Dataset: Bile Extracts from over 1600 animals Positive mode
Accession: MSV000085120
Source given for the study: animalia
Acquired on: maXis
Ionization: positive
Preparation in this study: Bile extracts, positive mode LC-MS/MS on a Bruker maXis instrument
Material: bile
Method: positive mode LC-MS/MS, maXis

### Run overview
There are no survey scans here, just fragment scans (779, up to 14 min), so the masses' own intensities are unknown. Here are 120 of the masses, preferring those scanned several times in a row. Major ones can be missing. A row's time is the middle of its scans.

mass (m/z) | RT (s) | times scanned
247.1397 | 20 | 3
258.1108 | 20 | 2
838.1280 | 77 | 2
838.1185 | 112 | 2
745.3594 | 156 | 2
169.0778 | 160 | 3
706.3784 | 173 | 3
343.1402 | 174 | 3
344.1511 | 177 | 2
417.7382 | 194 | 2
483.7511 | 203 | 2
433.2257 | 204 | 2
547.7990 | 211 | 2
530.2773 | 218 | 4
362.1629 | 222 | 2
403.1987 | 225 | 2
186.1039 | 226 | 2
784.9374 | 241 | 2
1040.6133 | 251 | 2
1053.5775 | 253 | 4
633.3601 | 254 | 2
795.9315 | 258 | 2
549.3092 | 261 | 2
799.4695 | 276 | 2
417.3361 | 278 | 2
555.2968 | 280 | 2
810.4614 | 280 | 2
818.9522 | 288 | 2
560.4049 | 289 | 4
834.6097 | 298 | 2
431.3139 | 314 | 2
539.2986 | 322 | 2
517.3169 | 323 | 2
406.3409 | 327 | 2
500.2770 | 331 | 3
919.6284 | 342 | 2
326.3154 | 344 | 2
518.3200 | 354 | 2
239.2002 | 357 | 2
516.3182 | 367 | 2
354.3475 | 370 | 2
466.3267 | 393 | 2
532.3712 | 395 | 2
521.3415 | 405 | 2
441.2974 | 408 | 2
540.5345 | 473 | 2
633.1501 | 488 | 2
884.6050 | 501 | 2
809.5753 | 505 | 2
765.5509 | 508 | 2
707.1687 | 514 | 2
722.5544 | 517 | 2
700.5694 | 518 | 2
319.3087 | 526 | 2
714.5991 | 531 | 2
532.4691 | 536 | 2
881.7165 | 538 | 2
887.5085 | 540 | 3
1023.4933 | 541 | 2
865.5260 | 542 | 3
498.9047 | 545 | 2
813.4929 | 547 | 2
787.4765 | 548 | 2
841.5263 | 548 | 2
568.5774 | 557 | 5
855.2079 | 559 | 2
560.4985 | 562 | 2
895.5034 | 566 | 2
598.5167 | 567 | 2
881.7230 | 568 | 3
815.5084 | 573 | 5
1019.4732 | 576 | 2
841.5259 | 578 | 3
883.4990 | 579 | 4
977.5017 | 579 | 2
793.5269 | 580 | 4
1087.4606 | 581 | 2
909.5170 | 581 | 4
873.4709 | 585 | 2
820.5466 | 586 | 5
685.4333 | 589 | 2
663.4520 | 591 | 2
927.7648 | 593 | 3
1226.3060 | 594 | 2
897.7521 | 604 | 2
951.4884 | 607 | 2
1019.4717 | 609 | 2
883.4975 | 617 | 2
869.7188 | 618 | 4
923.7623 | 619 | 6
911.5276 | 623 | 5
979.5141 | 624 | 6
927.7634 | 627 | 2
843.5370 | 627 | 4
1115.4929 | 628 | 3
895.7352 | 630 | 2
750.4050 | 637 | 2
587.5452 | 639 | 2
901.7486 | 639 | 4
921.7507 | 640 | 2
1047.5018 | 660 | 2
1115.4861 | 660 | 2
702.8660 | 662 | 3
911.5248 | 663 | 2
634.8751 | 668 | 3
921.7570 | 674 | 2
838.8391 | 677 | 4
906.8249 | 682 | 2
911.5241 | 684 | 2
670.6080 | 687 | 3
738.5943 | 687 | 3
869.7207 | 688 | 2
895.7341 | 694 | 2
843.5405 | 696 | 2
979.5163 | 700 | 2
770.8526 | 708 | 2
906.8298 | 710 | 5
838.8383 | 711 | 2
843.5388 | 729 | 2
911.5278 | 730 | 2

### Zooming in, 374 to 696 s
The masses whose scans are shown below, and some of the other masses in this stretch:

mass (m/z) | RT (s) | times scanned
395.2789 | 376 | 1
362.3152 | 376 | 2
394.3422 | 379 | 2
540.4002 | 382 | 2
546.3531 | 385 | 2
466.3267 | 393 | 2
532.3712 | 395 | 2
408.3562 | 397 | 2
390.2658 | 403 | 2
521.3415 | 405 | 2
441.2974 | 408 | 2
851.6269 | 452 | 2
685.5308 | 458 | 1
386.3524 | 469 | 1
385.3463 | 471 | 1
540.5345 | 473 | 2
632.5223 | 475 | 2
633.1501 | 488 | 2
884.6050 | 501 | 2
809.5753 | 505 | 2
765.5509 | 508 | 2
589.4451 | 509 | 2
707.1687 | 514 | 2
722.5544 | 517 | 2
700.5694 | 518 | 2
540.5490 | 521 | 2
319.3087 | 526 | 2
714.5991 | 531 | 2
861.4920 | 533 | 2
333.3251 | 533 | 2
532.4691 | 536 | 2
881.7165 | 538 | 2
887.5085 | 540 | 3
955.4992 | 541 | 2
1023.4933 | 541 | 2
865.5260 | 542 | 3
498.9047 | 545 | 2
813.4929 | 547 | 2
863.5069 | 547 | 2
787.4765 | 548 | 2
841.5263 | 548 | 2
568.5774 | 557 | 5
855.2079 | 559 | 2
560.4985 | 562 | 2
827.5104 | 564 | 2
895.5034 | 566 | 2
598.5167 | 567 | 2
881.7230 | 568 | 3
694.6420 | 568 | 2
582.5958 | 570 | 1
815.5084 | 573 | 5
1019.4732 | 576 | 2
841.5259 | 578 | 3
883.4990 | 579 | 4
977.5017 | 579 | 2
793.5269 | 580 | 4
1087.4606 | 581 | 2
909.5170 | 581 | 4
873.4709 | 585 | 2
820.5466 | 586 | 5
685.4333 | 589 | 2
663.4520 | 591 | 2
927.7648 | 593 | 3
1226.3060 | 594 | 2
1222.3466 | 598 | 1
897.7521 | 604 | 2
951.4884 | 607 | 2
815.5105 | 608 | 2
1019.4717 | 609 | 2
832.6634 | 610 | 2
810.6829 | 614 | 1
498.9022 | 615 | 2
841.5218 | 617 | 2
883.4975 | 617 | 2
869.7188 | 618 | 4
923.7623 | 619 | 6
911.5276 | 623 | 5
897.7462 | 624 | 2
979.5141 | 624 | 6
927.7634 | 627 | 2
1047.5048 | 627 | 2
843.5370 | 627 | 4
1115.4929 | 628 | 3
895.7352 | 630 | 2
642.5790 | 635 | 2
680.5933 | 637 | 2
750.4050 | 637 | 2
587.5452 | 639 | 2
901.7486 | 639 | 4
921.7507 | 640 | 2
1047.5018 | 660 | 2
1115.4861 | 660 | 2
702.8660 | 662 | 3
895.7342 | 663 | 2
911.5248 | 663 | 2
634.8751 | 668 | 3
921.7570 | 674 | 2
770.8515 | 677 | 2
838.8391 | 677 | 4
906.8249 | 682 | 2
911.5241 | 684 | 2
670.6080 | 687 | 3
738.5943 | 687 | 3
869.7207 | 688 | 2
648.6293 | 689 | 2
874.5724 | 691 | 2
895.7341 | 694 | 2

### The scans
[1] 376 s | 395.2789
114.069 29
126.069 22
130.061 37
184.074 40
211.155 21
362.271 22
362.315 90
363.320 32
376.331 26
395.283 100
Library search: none. No confident formula.

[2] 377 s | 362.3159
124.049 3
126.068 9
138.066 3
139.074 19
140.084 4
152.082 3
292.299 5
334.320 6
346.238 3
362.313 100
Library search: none. Ranked ion formulas (unconfirmed): C22H40N3O+ 0.29. Mass differences fit CO to 334.320.

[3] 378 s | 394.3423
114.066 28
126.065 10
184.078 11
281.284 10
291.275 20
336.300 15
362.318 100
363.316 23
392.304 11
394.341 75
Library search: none. Ranked ion formulas (unconfirmed): C23H44N3O2+ 0.17. Mass differences fit CH4O to 362.318.

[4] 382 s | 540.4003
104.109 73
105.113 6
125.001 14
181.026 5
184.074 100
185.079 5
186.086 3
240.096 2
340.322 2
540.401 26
Composition C27H59NO7P+; not identified further.

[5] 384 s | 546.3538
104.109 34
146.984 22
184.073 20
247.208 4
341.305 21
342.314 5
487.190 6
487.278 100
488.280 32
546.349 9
A weak lead: LPC 18:0, C26H54NO7P, [M+Na]+. (p = 0.53).
Annotated peaks: m/z 146.984 C4H4O4P+; m/z 247.208 C17H27O+; m/z 341.305 C21H41O3+; m/z 487.278 C23H45NaO7P+ (C3H9N lost); m/z 546.349 C26H54NNaO7P+ (precursor)

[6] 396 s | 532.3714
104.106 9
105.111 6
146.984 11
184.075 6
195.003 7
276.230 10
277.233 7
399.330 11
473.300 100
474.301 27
Ion C26H56NNaO6P+, likely [M+Na]+ of C26H56NO6P; structure open. (p = 0.88). Class: Glycerophospholipids.
Annotated peaks: m/z 104.106 C5H14NO+; m/z 146.984 C4H4O4P+; m/z 473.300 C23H47NaO6P+ (C3H9N lost)

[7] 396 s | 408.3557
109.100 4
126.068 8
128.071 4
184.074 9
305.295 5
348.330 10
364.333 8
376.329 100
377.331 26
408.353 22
Tentative composition C24H46N3O2+. (p = 0.73).
Annotated peaks: m/z 109.100 C8H13+; m/z 305.295 C20H37N2+ (C4H9NO2 lost); m/z 364.333 C22H42N3O+ (C2H4O lost); m/z 376.329 C23H42N3O+ (CH4O lost); m/z 408.353 C24H46N3O2+ (precursor)

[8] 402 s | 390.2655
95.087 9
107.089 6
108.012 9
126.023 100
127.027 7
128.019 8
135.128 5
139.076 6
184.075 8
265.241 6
Likely the lipid FA 18:1 amide of taurine (C20H39NO4S, [M+H]+). (p = 0.76).
Annotated peaks: m/z 108.012 C2H6NO2S+; m/z 126.023 C2H8NO3S+; m/z 139.076 C8H11O2+

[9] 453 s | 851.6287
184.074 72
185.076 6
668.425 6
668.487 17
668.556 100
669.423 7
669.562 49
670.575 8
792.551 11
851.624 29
A weak lead: PC 40:6, C48H84NO8P, [M+NH4]+. (p = 0.59).
Annotated peaks: m/z 668.425 C36H63NO8P+ (C12H25N lost); m/z 669.423 C35H62N2O8P+ (C13H26 lost); m/z 670.575 C43H76NO4+ (C5H12NO4P lost); m/z 792.551 C45H79NO8P+ (C3H9N lost); m/z 851.624 C48H88N2O8P+ (precursor)

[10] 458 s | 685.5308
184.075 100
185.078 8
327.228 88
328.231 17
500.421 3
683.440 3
Precursor ion composition C38H74N2O6P+; no structure assigned.

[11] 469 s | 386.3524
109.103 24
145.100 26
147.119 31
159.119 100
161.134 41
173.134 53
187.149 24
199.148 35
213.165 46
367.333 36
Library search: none. No confident formula. Low-mass fragments fit 109.103 C8H13+.

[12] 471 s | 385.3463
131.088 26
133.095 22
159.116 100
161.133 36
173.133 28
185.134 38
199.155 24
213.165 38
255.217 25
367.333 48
Composition C27H45O+; not identified further. (p = 0.99). Class: Steroids and steroid derivatives.
Structure candidates for C27H46O2 [M+H-H2O]+, most likely first: 7alpha-Hydroxycholesterol, CC(C)CCCC(C)C1CCC2C3C(O)C=C4CC(O)CCC4(C)C3CCC12C (0.15); not listed (0.85)
Annotated peaks: m/z 159.116 C12H15+; m/z 161.133 C12H17+; m/z 173.133 C13H17+; m/z 185.134 C14H17+; m/z 213.165 C16H21+ (C11H24O lost); m/z 367.333 C27H43+ (H2O lost)

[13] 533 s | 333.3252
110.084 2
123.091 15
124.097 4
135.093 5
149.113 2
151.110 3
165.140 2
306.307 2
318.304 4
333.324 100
Composition C22H41N2+; not identified further. (p = 0.99).
Annotated peaks: m/z 123.091 C7H11N2+; m/z 135.093 C8H11N2+ (C14H30 lost); m/z 165.140 C10H17N2+ (C12H24 lost); m/z 333.324 C22H41N2+ (precursor)

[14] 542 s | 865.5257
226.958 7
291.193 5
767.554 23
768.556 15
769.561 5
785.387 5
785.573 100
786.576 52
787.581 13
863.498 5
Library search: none. No confident formula. Mass differences fit SO3 to 785.573, H3PO4 to 767.554.

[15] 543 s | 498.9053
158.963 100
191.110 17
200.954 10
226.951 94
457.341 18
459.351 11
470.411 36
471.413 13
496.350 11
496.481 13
Reads as salt cluster ion. This scan alone may not settle the call. (p = 0.66)

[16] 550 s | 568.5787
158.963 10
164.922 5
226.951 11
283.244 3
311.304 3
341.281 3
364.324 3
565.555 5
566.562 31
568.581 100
Reads as inorganic or metal-containing ion. This scan alone may not settle the call. (p = 0.70)

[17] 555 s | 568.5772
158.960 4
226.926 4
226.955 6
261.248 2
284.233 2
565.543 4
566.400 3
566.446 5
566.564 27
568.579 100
Reads as inorganic or metal-containing ion. This scan alone may not settle the call. (p = 0.72)

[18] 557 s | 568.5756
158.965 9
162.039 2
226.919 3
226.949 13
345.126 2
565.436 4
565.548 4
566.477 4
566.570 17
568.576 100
Reads as inorganic or metal-containing ion. This scan alone may not settle the call. (p = 0.76)

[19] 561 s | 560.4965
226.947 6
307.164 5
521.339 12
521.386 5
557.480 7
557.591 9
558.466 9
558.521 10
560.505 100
Composition C34H67NNaO3+; not identified further. Another ion of the same compound would help confirm this.

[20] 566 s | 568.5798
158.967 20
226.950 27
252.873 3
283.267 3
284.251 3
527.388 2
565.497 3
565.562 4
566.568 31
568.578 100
Reads as inorganic or metal-containing ion. (p = 0.80)

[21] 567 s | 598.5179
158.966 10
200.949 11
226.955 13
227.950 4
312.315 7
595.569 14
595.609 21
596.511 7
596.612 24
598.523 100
Reads as inorganic or metal-containing ion. This scan alone may not settle the call. (p = 0.78)

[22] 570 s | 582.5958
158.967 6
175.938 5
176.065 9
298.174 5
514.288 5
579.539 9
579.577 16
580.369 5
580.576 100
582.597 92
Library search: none. Ranked ion formulas (unconfirmed): C41H76N+ 0.32.

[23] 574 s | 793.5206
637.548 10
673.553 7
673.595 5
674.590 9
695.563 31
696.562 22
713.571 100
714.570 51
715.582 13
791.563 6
Tentative composition C43H79KO8P+. Another ion of the same compound would help confirm this. Some main peaks are unassigned, so the spectrum may be mixed.

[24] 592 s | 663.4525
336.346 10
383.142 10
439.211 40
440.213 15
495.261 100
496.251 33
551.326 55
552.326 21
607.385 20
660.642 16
Ion C42H64O4P+, likely [M+H]+ of C42H63O4P; structure open. (p = 0.87). Class: Organic phosphoric acids and derivatives.
Structure candidates for C42H63O4P [M+H]+, most likely first: Tris(2,4-di-tert-butylphenyl)phosphate, CC(C)(C)c1ccc(OP(=O)(Oc2ccc(C(C)(C)C)cc2C(C)(C)C)Oc2ccc(C(C)(C)C)cc2C(C)(C)C)c(C(C)(C)C)c1 (0.24); tris(2,5-ditert-butylphenyl) phosphate, CC(C)(C)c1ccc(C(C)(C)C)c(OP(=O)(Oc2cc(C(C)(C)C)ccc2C(C)(C)C)Oc2cc(C(C)(C)C)ccc2C(C)(C)C)c1 (0.04); not listed (0.72)
Annotated peaks: m/z 383.142 C22H24O4P+; m/z 495.261 C30H40O4P+ (C12H24 lost); m/z 551.326 C34H48O4P+ (C8H16 lost); m/z 607.385 C38H56O4P+ (C4H8 lost)

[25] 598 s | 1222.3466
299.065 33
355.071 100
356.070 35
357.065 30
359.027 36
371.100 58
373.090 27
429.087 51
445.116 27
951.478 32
Reads as siloxane background ion. (p = 0.95)

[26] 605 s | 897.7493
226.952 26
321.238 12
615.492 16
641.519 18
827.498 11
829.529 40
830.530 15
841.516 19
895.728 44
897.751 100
Tentative composition C55H102NaO7+. This scan alone may not settle the call.

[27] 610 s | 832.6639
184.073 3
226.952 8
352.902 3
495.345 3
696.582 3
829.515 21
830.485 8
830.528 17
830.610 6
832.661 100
Composition C48H91NNaO8+; not identified further. Another ion of the same compound would help confirm this.

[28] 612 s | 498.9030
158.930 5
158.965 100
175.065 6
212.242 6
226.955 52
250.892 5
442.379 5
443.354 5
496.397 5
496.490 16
Reads as salt cluster ion. (p = 0.80)

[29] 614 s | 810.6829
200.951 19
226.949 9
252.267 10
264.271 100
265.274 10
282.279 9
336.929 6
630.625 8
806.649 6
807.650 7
Level 3: HexCer 18:1;O2/24:1 | C48H91NO8 | [M+H]+. Double-bond positions are not determined.
Annotated peaks: m/z 252.267 C17H34N+; m/z 282.279 C18H36NO+

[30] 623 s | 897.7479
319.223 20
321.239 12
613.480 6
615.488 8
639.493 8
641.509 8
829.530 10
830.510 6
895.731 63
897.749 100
Tentative composition C55H102NaO7+.

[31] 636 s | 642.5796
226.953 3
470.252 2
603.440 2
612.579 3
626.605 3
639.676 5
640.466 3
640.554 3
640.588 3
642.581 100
Tentative composition C42H76NO3+. This scan alone may not settle the call.

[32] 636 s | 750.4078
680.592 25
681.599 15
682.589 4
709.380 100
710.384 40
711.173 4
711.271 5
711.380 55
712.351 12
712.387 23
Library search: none. Ranked ion formulas (unconfirmed): C39H60NO13+ 0.09.

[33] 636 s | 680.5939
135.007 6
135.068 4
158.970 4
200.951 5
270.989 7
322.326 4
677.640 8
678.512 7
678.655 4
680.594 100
Tentative composition C45H78NO3+. Another ion of the same compound would help confirm this.

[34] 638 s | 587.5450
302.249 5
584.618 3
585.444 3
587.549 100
Reads as inorganic or metal-containing ion. This scan alone may not settle the call. (p = 0.78)

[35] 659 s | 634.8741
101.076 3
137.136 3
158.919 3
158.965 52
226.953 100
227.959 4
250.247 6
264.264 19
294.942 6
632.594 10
Reads as salt cluster ion. (p = 0.80)

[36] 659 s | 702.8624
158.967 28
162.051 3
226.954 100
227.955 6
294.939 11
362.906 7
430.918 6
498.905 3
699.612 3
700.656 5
Reads as salt cluster ion. This scan alone may not settle the call. (p = 0.78)

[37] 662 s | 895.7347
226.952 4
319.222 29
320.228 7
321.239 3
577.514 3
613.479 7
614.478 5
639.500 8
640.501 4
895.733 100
Tentative composition C55H100NaO7+.
Annotated peaks: m/z 319.222 C18H32NaO3+; m/z 639.500 C39H68NaO5+; m/z 895.733 C55H100NaO7+ (precursor)

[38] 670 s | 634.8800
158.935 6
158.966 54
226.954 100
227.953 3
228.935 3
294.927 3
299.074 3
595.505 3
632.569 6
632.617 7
Reads as salt cluster ion. (p = 0.80)

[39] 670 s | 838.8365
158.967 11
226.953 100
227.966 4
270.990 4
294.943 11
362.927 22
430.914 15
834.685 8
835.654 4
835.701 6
Reads as salt cluster ion. (p = 0.89)

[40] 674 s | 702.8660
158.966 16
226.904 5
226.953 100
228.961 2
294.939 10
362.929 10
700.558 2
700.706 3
Reads as salt cluster ion. (p = 0.64)

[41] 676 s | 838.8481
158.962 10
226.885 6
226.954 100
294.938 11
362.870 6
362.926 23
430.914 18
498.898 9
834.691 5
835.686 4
Probably not a sample metabolite as such: salt cluster ion, C12H8O20F6Na11+. (p = 0.89)

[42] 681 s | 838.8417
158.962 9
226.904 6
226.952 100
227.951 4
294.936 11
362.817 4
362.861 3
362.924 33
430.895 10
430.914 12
Reads as salt cluster ion. (p = 0.89)

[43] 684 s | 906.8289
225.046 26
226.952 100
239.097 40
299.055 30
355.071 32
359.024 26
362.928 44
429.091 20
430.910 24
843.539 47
Reads as salt cluster ion. This scan alone may not settle the call. (p = 0.88)

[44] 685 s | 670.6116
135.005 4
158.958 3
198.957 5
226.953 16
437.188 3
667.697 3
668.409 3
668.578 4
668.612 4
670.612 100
Reads as inorganic or metal-containing ion. This scan alone may not settle the call. (p = 0.78)

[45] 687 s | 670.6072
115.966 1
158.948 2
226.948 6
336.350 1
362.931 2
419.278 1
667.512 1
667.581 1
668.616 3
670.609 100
Reads as inorganic or metal-containing ion. This scan alone may not settle the call. (p = 0.78)

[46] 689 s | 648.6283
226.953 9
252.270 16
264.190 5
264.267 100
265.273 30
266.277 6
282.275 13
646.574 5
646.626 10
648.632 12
Tentative composition C42H82NO3+. This scan alone may not settle the call. (p = 0.71).
Annotated peaks: m/z 252.270 C17H34N+; m/z 264.267 C18H34N+; m/z 648.632 C42H82NO3+ (precursor)

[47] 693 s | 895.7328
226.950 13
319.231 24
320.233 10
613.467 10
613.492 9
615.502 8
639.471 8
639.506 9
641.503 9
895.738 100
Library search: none. No confident formula.

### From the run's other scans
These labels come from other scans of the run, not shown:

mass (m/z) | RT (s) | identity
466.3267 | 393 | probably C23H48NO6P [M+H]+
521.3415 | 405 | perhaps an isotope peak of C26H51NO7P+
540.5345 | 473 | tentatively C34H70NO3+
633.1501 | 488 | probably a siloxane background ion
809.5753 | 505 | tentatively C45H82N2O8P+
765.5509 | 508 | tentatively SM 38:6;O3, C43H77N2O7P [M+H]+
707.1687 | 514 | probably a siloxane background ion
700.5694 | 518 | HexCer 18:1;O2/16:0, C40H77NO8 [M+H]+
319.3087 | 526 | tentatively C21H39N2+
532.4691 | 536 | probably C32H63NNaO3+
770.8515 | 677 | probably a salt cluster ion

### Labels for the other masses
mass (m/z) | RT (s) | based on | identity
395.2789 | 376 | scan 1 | unlabelled
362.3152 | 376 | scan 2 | unlabelled
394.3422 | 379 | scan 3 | unlabelled
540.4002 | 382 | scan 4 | probably C27H59NO7P+
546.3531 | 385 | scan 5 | tentatively LPC 18:0, C26H54NO7P [M+Na]+
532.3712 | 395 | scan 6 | probably C26H56NO6P [M+Na]+
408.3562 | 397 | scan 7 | tentatively C24H46N3O2+
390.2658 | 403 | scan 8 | likely FA 18:1 amide of taurine, C20H39NO4S [M+H]+
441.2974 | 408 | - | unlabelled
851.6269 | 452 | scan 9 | tentatively PC 40:6, C48H84NO8P [M+NH4]+
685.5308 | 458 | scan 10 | C38H74N2O6P+
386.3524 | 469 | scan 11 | unlabelled
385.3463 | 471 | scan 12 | C27H45O+
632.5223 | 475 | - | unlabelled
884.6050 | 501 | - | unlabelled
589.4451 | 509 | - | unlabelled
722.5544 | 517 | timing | probably [M+Na]+ of the molecule that gives 700.5694 (HexCer 18:1;O2/16:0)
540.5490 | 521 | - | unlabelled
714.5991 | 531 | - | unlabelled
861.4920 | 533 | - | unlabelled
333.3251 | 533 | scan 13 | C22H41N2+
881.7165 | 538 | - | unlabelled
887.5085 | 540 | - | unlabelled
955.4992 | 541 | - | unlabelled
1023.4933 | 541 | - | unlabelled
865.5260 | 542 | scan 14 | unlabelled
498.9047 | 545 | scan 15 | probably a salt cluster ion
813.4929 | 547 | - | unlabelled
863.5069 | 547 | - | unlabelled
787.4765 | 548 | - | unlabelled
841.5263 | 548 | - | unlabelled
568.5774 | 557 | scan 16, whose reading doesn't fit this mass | unlabelled
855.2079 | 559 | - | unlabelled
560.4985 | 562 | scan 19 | probably C34H67NNaO3+
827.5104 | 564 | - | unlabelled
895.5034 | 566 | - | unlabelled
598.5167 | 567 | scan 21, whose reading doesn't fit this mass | unlabelled
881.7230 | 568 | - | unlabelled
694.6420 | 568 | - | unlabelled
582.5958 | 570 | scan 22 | unlabelled
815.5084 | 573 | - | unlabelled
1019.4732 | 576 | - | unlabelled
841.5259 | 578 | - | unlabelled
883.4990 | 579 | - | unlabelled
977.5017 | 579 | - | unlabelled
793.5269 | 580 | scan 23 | tentatively C43H79KO8P+ (the spectrum may be mixed)
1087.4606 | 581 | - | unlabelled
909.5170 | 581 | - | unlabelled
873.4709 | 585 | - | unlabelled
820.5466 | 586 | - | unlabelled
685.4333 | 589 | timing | probably [M+Na]+ of the molecule that gives 663.4520 (C42H63O4P)
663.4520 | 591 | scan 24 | probably C42H63O4P [M+H]+
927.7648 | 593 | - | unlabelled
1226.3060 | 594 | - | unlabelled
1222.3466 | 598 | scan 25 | probably a siloxane background ion
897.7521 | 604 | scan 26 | tentatively C55H102NaO7+
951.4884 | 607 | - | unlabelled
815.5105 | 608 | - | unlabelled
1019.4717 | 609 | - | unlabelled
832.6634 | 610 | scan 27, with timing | probably [M+Na]+ of the molecule that gives 810.6829 (HexCer 18:1;O2/24:1)
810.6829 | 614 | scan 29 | HexCer 18:1;O2/24:1, C48H91NO8 [M+H]+
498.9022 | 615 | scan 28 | probably a salt cluster ion
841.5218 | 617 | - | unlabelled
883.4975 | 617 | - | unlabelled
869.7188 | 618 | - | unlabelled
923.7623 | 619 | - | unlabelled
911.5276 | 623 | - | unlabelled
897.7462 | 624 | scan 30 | tentatively C55H102NaO7+
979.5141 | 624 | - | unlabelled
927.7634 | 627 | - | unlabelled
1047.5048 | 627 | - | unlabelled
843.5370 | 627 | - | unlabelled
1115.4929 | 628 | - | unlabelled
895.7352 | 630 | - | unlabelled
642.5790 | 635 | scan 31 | tentatively C42H76NO3+
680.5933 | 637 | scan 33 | tentatively C45H78NO3+
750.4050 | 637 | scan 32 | unlabelled
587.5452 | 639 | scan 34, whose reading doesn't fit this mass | unlabelled
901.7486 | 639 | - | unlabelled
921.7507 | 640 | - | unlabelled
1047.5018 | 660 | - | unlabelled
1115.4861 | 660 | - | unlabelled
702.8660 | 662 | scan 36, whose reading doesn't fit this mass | unlabelled
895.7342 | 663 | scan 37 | tentatively C55H100NaO7+
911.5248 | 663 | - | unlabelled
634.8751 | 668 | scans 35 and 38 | probably a salt cluster ion
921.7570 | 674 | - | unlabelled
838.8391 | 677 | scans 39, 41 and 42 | probably a salt cluster ion
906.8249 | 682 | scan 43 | probably a salt cluster ion
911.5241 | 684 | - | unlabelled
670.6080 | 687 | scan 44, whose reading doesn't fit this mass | unlabelled
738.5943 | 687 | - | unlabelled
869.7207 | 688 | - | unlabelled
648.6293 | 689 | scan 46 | tentatively C42H82NO3+
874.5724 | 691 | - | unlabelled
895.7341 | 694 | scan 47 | unlabelled

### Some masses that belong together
- At 518 s, 2 masses probably come from one molecule, HexCer 18:1;O2/16:0 (C40H77NO8): 700.5694 [M+H]+ and 722.5544 [M+Na]+.
- At 591 s, 2 masses probably come from one molecule, C42H63O4P: 663.4520 [M+H]+ and 685.4333 [M+Na]+.
- At 614 s, 2 masses probably come from one molecule, HexCer 18:1;O2/24:1 (C48H91NO8): 810.6829 [M+H]+ and 832.6634 [M+Na]+.